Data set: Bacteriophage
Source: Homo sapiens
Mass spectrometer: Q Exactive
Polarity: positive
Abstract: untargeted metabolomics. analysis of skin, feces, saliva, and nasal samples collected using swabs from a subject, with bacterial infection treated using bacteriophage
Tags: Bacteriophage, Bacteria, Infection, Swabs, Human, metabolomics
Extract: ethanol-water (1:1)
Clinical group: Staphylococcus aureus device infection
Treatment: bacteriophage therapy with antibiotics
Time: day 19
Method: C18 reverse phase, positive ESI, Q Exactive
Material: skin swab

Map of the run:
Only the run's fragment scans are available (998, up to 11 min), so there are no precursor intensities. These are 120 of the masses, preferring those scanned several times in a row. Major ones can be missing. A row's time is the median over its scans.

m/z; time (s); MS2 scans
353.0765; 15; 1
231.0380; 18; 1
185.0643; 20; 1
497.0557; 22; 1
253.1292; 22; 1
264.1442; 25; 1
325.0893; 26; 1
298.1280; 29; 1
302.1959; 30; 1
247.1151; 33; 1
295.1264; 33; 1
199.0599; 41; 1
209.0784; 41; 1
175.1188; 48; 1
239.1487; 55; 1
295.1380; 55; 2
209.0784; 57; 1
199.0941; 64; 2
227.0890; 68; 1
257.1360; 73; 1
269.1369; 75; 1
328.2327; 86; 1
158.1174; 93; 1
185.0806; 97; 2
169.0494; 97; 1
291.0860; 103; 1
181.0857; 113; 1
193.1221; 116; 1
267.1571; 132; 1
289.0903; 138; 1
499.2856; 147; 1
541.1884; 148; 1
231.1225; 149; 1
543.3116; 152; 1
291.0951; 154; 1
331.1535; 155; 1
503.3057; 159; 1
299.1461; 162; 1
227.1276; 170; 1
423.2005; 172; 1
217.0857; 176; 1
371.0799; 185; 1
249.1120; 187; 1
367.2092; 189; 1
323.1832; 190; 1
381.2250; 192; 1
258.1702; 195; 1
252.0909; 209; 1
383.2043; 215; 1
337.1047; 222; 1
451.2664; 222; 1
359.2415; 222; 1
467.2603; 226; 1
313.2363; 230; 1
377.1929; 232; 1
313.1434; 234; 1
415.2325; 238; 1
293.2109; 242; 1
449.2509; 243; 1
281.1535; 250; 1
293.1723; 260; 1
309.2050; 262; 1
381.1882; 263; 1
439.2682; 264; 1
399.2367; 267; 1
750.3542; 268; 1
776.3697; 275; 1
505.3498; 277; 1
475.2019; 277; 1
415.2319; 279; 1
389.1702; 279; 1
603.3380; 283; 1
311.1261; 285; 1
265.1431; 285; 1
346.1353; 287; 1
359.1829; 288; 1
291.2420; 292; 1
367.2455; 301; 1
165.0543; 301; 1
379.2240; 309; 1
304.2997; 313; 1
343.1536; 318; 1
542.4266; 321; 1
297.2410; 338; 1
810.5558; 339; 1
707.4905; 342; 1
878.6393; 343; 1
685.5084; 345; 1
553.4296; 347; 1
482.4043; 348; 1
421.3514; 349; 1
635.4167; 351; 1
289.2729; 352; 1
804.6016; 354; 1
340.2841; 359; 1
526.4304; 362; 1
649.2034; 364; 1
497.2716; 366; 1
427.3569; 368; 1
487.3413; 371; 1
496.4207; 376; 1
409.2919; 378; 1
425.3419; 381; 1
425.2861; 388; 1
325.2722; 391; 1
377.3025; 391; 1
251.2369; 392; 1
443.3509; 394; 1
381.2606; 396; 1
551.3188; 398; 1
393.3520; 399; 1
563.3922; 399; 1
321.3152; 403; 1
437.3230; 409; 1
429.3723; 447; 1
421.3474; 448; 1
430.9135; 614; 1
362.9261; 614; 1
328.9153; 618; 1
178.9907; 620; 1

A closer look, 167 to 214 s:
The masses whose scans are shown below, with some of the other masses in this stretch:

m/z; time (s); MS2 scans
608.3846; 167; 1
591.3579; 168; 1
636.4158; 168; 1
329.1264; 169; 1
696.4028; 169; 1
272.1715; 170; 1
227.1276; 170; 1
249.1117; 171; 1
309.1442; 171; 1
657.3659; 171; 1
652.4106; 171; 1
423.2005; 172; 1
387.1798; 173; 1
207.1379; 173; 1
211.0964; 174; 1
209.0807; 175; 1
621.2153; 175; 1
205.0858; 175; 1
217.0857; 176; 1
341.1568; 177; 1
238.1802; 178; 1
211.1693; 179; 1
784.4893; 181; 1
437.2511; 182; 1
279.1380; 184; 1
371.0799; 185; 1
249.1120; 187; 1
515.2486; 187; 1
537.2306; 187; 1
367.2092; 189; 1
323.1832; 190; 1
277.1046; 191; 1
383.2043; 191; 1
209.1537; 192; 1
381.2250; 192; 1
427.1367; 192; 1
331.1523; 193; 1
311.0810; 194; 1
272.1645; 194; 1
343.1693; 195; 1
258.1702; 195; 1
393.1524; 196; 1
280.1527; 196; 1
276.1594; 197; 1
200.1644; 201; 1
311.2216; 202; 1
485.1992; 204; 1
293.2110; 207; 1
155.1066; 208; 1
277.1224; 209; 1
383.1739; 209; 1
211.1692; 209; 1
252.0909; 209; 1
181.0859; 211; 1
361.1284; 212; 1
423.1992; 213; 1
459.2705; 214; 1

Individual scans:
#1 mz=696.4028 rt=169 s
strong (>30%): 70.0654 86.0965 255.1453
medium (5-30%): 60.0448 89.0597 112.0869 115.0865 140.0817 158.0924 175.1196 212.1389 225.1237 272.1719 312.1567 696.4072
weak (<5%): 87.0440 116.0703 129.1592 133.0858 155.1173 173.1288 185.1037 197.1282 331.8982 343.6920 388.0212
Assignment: The ion is C31H54N9O9+. Class: Polypeptides.
Peak assignments: 696.4072 precursor; 312.1567 C15H18N7O+; 272.1719 C11H22N5O3+; 255.1453 C11H19N4O3+; 225.1237 C11H17N2O3+; 212.1389 C10H18N3O2+; 175.1196 C6H15N4O2+; 158.0924 C6H12N3O2+; 140.0817 C6H10N3O+; 116.0703 C5H10NO2+; 115.0865 C5H11N2O+; 112.0869 C5H10N3+; 86.0965 C5H12N+; 70.0654 C4H8N+; 60.0448 C2H6NO+

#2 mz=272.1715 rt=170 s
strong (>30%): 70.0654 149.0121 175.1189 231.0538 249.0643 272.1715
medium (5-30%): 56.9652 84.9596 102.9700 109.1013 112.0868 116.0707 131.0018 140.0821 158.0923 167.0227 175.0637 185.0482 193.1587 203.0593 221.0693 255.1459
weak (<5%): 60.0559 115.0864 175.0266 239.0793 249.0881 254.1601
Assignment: Best ion formula, uncertain: C11H22N5O3+.

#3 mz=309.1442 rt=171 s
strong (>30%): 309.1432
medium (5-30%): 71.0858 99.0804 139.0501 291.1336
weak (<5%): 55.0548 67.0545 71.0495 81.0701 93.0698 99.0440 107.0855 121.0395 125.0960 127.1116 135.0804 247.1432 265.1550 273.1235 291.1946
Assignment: Likely formula C15H20N2O5 ([M+H]+, ion C15H21N2O5+).
Peak assignments: 309.1432 precursor; 291.1336 C15H19N2O4+ loss of H2O; 273.1235 C15H17N2O3+ loss of 2 H2O; 265.1550 C14H21N2O3+ loss of CO2; 139.0501 C6H7N2O2+; 127.1116 C8H15O+; 121.0395 C6H5N2O+; 107.0855 C8H11+; 99.0804 C6H11O+; 71.0858 C5H11+

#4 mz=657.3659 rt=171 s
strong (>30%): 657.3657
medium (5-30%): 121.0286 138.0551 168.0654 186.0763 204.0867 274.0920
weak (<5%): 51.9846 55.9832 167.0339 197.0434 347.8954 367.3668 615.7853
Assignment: Best ion formula, uncertain: C28H58NaO15+. This ion alone may not settle the call.

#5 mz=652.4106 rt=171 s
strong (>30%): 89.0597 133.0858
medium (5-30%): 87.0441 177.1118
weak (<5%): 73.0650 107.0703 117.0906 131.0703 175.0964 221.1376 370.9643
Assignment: Level 3: C28H58O15 | [M+NH4]+ | HO-PEG14-OH or isomer | C(COCCOCCOCCOCCOCCOCCO)OCCOCCOCCOCCOCCOCCOCCO.
Peak assignments: 221.1376 C10H21O5+; 177.1118 C8H17O4+; 175.0964 C8H15O4+; 133.0858 C6H13O3+; 131.0703 C6H11O3+; 117.0906 C6H13O2+; 89.0597 C4H9O2+; 87.0441 C4H7O2+; 73.0650 C4H9O+

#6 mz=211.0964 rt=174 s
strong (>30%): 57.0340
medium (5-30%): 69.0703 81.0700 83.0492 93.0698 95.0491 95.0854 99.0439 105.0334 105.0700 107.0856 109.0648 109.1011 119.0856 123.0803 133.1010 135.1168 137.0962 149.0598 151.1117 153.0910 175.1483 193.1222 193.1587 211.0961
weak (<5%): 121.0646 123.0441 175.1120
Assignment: The ion is C11H15O4+.
Peak assignments: 211.0961 precursor; 153.0910 C9H13O2+ loss of C2H2O2; 149.0598 C9H9O2+ loss of C2H6O2; 137.0962 C9H13O+ loss of C2H2O3; 133.1010 C10H13+ loss of CH2O4; 123.0803 C8H11O+ loss of C3H4O3; 123.0441 C7H7O2+ loss of C4H8O2; 121.0646 C8H9O+ loss of C3H6O3; 119.0856 C9H11+ loss of C2H4O4; 109.1011 C8H13+; 109.0648 C7H9O+; 107.0856 C8H11+; 105.0700 C8H9+; 105.0334 C7H5O+; 99.0439 C5H7O2+; 95.0854 C7H11+; 95.0491 C6H7O+; 93.0698 C7H9+; 83.0492 C5H7O+; 81.0700 C6H9+; 69.0703 C5H9+; 57.0340 C3H5O+

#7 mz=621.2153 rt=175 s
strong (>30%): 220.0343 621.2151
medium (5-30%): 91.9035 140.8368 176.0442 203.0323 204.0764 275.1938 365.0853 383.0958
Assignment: Likely formula C28H38O14 ([M+Na]+, ion C28H38NaO14+).
Peak assignments: 621.2151 precursor; 365.0853 C15H18NaO9+; 220.0343 C9H9NaO5+•; 204.0764 C10H13NaO3+•; 203.0323 C9H8NaO4+; 176.0442 C8H9NaO3+•

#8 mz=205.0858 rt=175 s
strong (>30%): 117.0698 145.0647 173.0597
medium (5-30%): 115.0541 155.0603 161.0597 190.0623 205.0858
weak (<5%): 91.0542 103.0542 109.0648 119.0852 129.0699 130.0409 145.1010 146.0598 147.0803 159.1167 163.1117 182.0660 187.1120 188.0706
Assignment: The ion is C12H13O3+. Class: Naphthalenes.
Peak assignments: 205.0858 precursor; 190.0623 C11H10O3+•; 173.0597 C11H9O2+ loss of CH4O; 161.0597 C10H9O2+ loss of C2H4O; 145.0647 C10H9O+ loss of C2H4O2; 117.0698 C9H9+ loss of C3H4O3; 115.0541 C9H7+ loss of C3H6O3

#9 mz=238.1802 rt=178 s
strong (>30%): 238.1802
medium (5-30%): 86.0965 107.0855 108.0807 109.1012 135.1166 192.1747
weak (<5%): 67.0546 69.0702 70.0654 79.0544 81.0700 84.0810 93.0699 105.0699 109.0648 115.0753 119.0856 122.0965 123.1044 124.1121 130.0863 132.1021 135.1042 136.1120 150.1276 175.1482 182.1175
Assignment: Likely formula C14H23NO2 ([M+H]+, ion C14H24NO2+). Class: Carboxylic acids and derivatives.
Peak assignments: 238.1802 precursor; 192.1747 C13H22N+ loss of CH2O2; 182.1175 C10H16NO2+ loss of C4H8; 175.1482 C13H19+ loss of CH5NO2; 150.1276 C10H16N+ loss of C4H8O2; 136.1120 C9H14N+; 135.1166 C10H15+; 135.1042 C9H13N+•; 132.1021 C6H14NO2+; 130.0863 C6H12NO2+; 124.1121 C8H14N+; 122.0965 C8H12N+; 119.0856 C9H11+; 115.0753 C6H11O2+; 109.1012 C8H13+; 109.0648 C7H9O+; 108.0807 C7H10N+; 107.0855 C8H11+; 105.0699 C8H9+; 93.0699 C7H9+; 86.0965 C5H12N+; 84.0810 C5H10N+; 81.0700 C6H9+; 79.0544 C6H7+; 70.0654 C4H8N+; 69.0702 C5H9+; 67.0546 C5H7+

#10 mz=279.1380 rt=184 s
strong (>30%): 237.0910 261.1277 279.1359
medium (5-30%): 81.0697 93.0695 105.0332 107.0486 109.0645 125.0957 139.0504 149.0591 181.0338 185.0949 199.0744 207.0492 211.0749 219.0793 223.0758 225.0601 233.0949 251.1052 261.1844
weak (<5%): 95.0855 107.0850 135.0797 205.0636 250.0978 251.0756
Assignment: Losses from the precursor: H2O to 261.1277, C3H6 to 237.0910, C4H8 to 223.0758, C5H8 to 211.0749. Formula candidates: C19H19O2+ 0.93. If C19H19O2+: fragment formulas: 261.1277 C19H17O+, 237.0910 C16H13O2+, 223.0758 C15H11O2+, 211.0749 C14H11O2+, 199.0744 C13H11O2+, 149.0591 C9H9O2+, 135.0797 C9H11O+, 125.0957 C8H13O+, 109.0645 C7H9O+, 107.0850 C8H11+, 107.0486 C7H7O+, 105.0332 C7H5O+, 95.0855 C7H11+, 93.0695 C7H9+, 81.0697 C6H9+. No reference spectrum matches.

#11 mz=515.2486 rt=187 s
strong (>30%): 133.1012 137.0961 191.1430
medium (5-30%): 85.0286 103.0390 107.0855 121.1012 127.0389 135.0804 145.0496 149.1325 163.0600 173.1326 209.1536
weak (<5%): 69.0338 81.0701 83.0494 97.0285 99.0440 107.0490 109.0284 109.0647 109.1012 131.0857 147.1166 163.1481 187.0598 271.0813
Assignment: Level 3: related to the [M+H]+ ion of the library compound, CC1=C(C=CC(C)OC2OC(CO)C(O)C(O)C2OC2OCC(O)(CO)C2O)C(C)(C)CC(=O)C1, with +C (+12.0000 Da). Ion C25H39O11+, neutral C25H38O11. The scaffold is a hypothesis.
Peak assignments: 209.1536 C13H21O2+; 191.1430 C13H19O+; 173.1326 C13H17+; 163.1481 C12H19+; 149.1325 C11H17+; 147.1166 C11H15+; 145.0496 C6H9O4+; 137.0961 C9H13O+; 135.0804 C9H11O+; 133.1012 C10H13+; 131.0857 C10H11+; 121.1012 C9H13+; 109.1012 C8H13+; 109.0647 C7H9O+; 109.0284 C6H5O2+; 107.0855 C8H11+; 107.0490 C7H7O+; 97.0285 C5H5O2+; 85.0286 C4H5O2+; 81.0701 C6H9+

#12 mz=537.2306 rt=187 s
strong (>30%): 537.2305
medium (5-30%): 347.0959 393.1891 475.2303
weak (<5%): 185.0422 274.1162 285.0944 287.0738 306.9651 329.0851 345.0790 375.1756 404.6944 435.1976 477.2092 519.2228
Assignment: Comes out with scan 11, and together they fit one molecule, C25H38O11, as [M+H]+ there and [M+Na]+ here. The ion is then C25H38NaO11+.
Peak assignments: 537.2305 precursor; 477.2092 C23H34NaO9+ loss of C2H4O2; 475.2303 C24H36NaO8+ loss of CH2O3; 435.1976 C21H32NaO8+; 393.1891 C19H30NaO7+; 347.0959 C12H20NaO10+; 345.0790 C12H18NaO10+; 329.0851 C12H18NaO9+; 287.0738 C10H16NaO8+; 285.0944 C11H18NaO7+; 185.0422 C6H10NaO5+
Structure candidates for C25H38O11 [M+Na]+, most likely first: CC1=CC(=O)CC(C)(C)C1C=CC(C)OC1OC(COC(=O)CC(C)(O)CC(=O)O)C(O)C(O)C1O (in silico), p=0.15; not listed, p=0.85

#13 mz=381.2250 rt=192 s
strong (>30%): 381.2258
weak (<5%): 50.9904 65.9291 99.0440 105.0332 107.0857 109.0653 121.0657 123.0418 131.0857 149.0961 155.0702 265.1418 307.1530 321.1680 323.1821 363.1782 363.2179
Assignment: Best ion formula, uncertain: C19H34NaO6+. A better scan would help confirm this.
Peak assignments: 381.2258 precursor; 323.1821 C16H28NaO5+ loss of C3H6O; 321.1680 C16H26NaO5+ loss of C3H8O; 265.1418 C13H22NaO4+; 155.0702 C8H11O3+; 149.0961 C10H13O+; 131.0857 C10H11+; 123.0418 C5H8NaO2+; 121.0657 C8H9O+; 109.0653 C7H9O+; 107.0857 C8H11+; 105.0332 C7H5O+; 99.0440 C5H7O2+

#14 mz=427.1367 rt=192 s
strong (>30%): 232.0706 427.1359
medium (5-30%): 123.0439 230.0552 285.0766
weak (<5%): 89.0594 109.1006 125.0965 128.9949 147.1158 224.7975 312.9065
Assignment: Likely formula C21H24O8 ([M+Na]+, ion C21H24NaO8+).
Peak assignments: 427.1359 precursor; 285.0766 C16H13O5+; 232.0706 C11H13NaO4+•; 230.0552 C11H11NaO4+•; 125.0965 C8H13O+; 123.0439 C7H7O2+; 109.1006 C8H13+; 89.0594 C4H9O2+
Structure candidates for C21H24O8 [M+Na]+, most likely first: armaosigenin, COc1cc(C(O)C(CO)Oc2c(OC)cc(C=CC=O)cc2OC)ccc1O, p=0.06; COC(=O)C=Cc1ccc(OC(CO)C(O)c2ccc(O)c(OC)c2)c(OC)c1, p=0.04; not listed, p=0.90

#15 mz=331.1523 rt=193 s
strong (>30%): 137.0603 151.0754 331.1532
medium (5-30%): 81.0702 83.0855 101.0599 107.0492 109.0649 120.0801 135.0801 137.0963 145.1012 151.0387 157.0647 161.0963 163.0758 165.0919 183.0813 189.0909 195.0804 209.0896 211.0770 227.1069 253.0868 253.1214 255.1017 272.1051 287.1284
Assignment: Fragments with one fitting formula: 151.0754 C9H11O2+, 145.1012 C11H13+, 137.0963 C9H13O+, 135.0801 C9H11O+, 109.0649 C7H9O+, 107.0492 C7H7O+, 101.0599 C5H9O2+, 83.0855 C6H11+, 81.0702 C6H9+. No confident formula. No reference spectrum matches.

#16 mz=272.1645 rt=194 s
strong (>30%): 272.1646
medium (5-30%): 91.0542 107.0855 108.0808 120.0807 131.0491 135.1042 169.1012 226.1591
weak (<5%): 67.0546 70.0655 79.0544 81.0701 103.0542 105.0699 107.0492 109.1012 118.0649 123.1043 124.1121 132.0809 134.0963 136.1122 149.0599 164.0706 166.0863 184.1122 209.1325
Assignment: Likely formula C17H21NO2 ([M+H]+, ion C17H22NO2+). Class: Carboxylic acids and derivatives.
Peak assignments: 272.1646 precursor; 226.1591 C16H20N+ loss of CH2O2; 209.1325 C16H17+ loss of CH5NO2; 184.1122 C13H14N+ loss of C4H8O2; 169.1012 C13H13+; 166.0863 C9H12NO2+; 164.0706 C9H10NO2+; 149.0599 C9H9O2+; 136.1122 C9H14N+; 135.1042 C9H13N+•; 134.0963 C9H12N+; 132.0809 C9H10N+; 131.0491 C9H7O+; 124.1121 C8H14N+; 120.0807 C8H10N+; 118.0649 C8H8N+; 109.1012 C8H13+; 108.0808 C7H10N+; 107.0855 C8H11+; 107.0492 C7H7O+; 105.0699 C8H9+; 103.0542 C8H7+; 91.0542 C7H7+; 81.0701 C6H9+; 79.0544 C6H7+; 70.0655 C4H8N+; 67.0546 C5H7+

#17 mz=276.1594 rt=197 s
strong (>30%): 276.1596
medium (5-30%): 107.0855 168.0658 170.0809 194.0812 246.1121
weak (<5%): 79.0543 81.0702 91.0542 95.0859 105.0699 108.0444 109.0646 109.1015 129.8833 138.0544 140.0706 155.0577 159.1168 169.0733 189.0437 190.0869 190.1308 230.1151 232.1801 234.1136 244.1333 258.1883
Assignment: The ion is C16H22NO3+.
Peak assignments: 276.1596 precursor; 246.1121 C14H16NO3+ loss of C2H6; 244.1333 C15H18NO2+ loss of CH4O; 194.0812 C10H12NO3+ loss of C6H10; 190.0869 C11H12NO2+ loss of C5H10O; 170.0809 C8H12NO3+; 168.0658 C8H10NO3+; 159.1168 C12H15+; 155.0577 C7H9NO3+•; 140.0706 C7H10NO2+; 138.0544 C7H8NO2+; 109.1015 C8H13+; 109.0646 C7H9O+; 108.0444 C6H6NO+; 107.0855 C8H11+; 105.0699 C8H9+; 95.0859 C7H11+; 91.0542 C7H7+; 81.0702 C6H9+; 79.0543 C6H7+

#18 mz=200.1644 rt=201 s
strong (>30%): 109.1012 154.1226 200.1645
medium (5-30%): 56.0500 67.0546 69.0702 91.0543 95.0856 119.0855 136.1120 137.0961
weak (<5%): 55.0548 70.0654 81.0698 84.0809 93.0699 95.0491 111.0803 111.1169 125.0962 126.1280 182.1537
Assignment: The ion is C11H22NO2+.
Peak assignments: 200.1645 precursor; 154.1226 C9H16NO+ loss of C2H6O; 137.0961 C9H13O+; 136.1120 C9H14N+; 119.0855 C9H11+; 111.1169 C8H15+ loss of C3H7NO2; 109.1012 C8H13+ loss of C3H9NO2; 95.0856 C7H11+; 93.0699 C7H9+; 91.0543 C7H7+; 69.0702 C5H9+; 67.0546 C5H7+; 56.0500 C3H6N+

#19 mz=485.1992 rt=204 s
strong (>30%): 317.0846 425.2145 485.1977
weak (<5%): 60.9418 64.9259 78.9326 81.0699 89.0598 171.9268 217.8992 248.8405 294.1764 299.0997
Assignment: Likely formula C21H34O11 ([M+Na]+, ion C21H34NaO11+).
Peak assignments: 485.1977 precursor; 317.0846 C11H18NaO9+; 89.0598 C4H9O2+

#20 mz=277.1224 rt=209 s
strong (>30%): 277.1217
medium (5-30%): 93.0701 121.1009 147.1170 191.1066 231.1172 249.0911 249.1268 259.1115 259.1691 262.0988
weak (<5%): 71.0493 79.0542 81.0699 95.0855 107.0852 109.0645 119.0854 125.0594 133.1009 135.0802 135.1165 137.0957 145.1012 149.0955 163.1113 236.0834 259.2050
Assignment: The ion is C19H17O2+.
Peak assignments: 277.1217 precursor; 262.0988 C18H14O2+•; 259.1115 C19H15O+ loss of H2O; 249.1268 C18H17O+ loss of CO; 249.0911 C17H13O2+ loss of C2H4; 236.0834 C16H12O2+•; 231.1172 C18H15+ loss of CH2O2; 145.1012 C11H13+; 135.0802 C9H11O+; 125.0594 C7H9O2+; 119.0854 C9H11+; 109.0645 C7H9O+; 107.0852 C8H11+; 95.0855 C7H11+; 93.0701 C7H9+; 81.0699 C6H9+; 79.0542 C6H7+; 71.0493 C4H7O+

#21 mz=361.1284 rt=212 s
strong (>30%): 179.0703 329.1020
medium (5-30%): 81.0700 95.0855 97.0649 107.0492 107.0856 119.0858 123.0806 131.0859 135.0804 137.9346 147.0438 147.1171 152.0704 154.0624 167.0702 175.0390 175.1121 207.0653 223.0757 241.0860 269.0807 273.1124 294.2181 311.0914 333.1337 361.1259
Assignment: Likely formula C19H20O7 ([M+H]+, ion C19H21O7+).
Peak assignments: 361.1259 precursor; 333.1337 C18H21O6+ loss of CO; 329.1020 C18H17O6+ loss of CH4O; 311.0914 C18H15O5+; 273.1124 C16H17O4+ loss of C3H4O3; 269.0807 C16H13O4+ loss of C3H8O3; 241.0860 C15H13O3+; 223.0757 C15H11O2+; 207.0653 C11H11O4+; 179.0703 C10H11O3+; 175.1121 C12H15O+; 175.0390 C10H7O3+; 167.0702 C9H11O3+; 147.1171 C11H15+; 147.0438 C9H7O2+; 135.0804 C9H11O+; 131.0859 C10H11+; 123.0806 C8H11O+; 119.0858 C9H11+; 107.0856 C8H11+; 107.0492 C7H7O+; 97.0649 C6H9O+; 95.0855 C7H11+; 81.0700 C6H9+

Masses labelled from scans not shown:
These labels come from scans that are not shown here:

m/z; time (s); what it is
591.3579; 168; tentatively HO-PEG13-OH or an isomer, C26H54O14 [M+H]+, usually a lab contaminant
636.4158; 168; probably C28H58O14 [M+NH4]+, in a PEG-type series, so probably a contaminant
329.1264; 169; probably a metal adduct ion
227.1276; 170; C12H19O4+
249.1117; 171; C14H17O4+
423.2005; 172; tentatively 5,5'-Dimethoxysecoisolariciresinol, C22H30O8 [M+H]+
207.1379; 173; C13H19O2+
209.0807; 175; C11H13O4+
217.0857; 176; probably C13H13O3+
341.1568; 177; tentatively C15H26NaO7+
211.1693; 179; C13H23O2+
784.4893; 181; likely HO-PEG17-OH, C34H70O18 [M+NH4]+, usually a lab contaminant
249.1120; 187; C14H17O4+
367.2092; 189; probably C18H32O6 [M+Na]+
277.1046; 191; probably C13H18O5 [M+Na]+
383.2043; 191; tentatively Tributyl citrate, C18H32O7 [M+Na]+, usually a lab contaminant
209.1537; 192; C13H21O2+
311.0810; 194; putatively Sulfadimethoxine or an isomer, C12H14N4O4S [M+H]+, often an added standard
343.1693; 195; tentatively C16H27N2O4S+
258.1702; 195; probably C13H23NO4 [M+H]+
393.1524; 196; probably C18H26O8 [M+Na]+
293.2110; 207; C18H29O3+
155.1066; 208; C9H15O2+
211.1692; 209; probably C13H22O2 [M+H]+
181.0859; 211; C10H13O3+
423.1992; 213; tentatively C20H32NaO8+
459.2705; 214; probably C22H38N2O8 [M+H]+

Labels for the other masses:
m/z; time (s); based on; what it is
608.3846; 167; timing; probably [M+NH4]+ of the molecule that gives 591.3579 (tentatively HO-PEG13-OH or an isomer), usually a lab contaminant
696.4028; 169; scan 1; C31H54N9O9+
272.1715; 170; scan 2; tentatively C11H22N5O3+
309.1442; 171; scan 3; probably C15H20N2O5 [M+H]+
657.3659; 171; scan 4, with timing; probably [M+Na]+ of the molecule that gives 652.4106 (tentatively HO-PEG14-OH or an isomer), usually a lab contaminant
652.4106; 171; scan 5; tentatively HO-PEG14-OH or an isomer, C28H58O15 [M+NH4]+, usually a lab contaminant
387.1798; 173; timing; probably [M+H-2H2O]+ of the molecule that gives 423.2005 (tentatively 5,5'-Dimethoxysecoisolariciresinol)
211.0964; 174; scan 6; C11H15O4+
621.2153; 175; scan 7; probably C28H38O14 [M+Na]+
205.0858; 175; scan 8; C12H13O3+
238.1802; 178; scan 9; probably C14H23NO2 [M+H]+
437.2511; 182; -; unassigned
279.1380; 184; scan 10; unassigned
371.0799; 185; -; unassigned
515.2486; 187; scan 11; probably C25H38O11 [M+H]+
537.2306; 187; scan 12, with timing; probably [M+Na]+ of the molecule that gives 515.2486 (C25H38O11)
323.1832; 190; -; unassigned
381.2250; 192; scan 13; tentatively C19H34NaO6+
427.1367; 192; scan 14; probably C21H24O8 [M+Na]+
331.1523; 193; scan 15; unassigned
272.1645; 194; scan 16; probably C17H21NO2 [M+H]+
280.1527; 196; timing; probably [M+Na]+ of the molecule that gives 258.1702 (C13H23NO4)
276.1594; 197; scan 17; C16H22NO3+
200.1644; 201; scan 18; C11H22NO2+
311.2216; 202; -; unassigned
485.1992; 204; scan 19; probably C21H34O11 [M+Na]+
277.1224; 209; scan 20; C19H17O2+
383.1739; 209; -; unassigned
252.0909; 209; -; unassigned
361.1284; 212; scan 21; probably C19H20O7 [M+H]+

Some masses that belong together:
- At 168 s, 2 masses probably come from one molecule, tentatively HO-PEG13-OH or an isomer (C26H54O14), usually a lab contaminant: 591.3579 [M+H]+ and 608.3846 [M+NH4]+.
- At 171 s, 2 masses probably come from one molecule, tentatively HO-PEG14-OH or an isomer (C28H58O15), usually a lab contaminant: 652.4106 [M+NH4]+ and 657.3659 [M+Na]+.
- At 172 s, 2 masses probably come from one molecule, tentatively 5,5'-Dimethoxysecoisolariciresinol (C22H30O8): 423.2005 [M+H]+ and 387.1798 [M+H-2H2O]+.
- At 187 s, 2 masses probably come from one molecule, C25H38O11: 515.2486 [M+H]+ and 537.2306 [M+Na]+.
- At 195 s, 2 masses probably come from one molecule, C13H23NO4: 258.1702 [M+H]+ and 280.1527 [M+Na]+.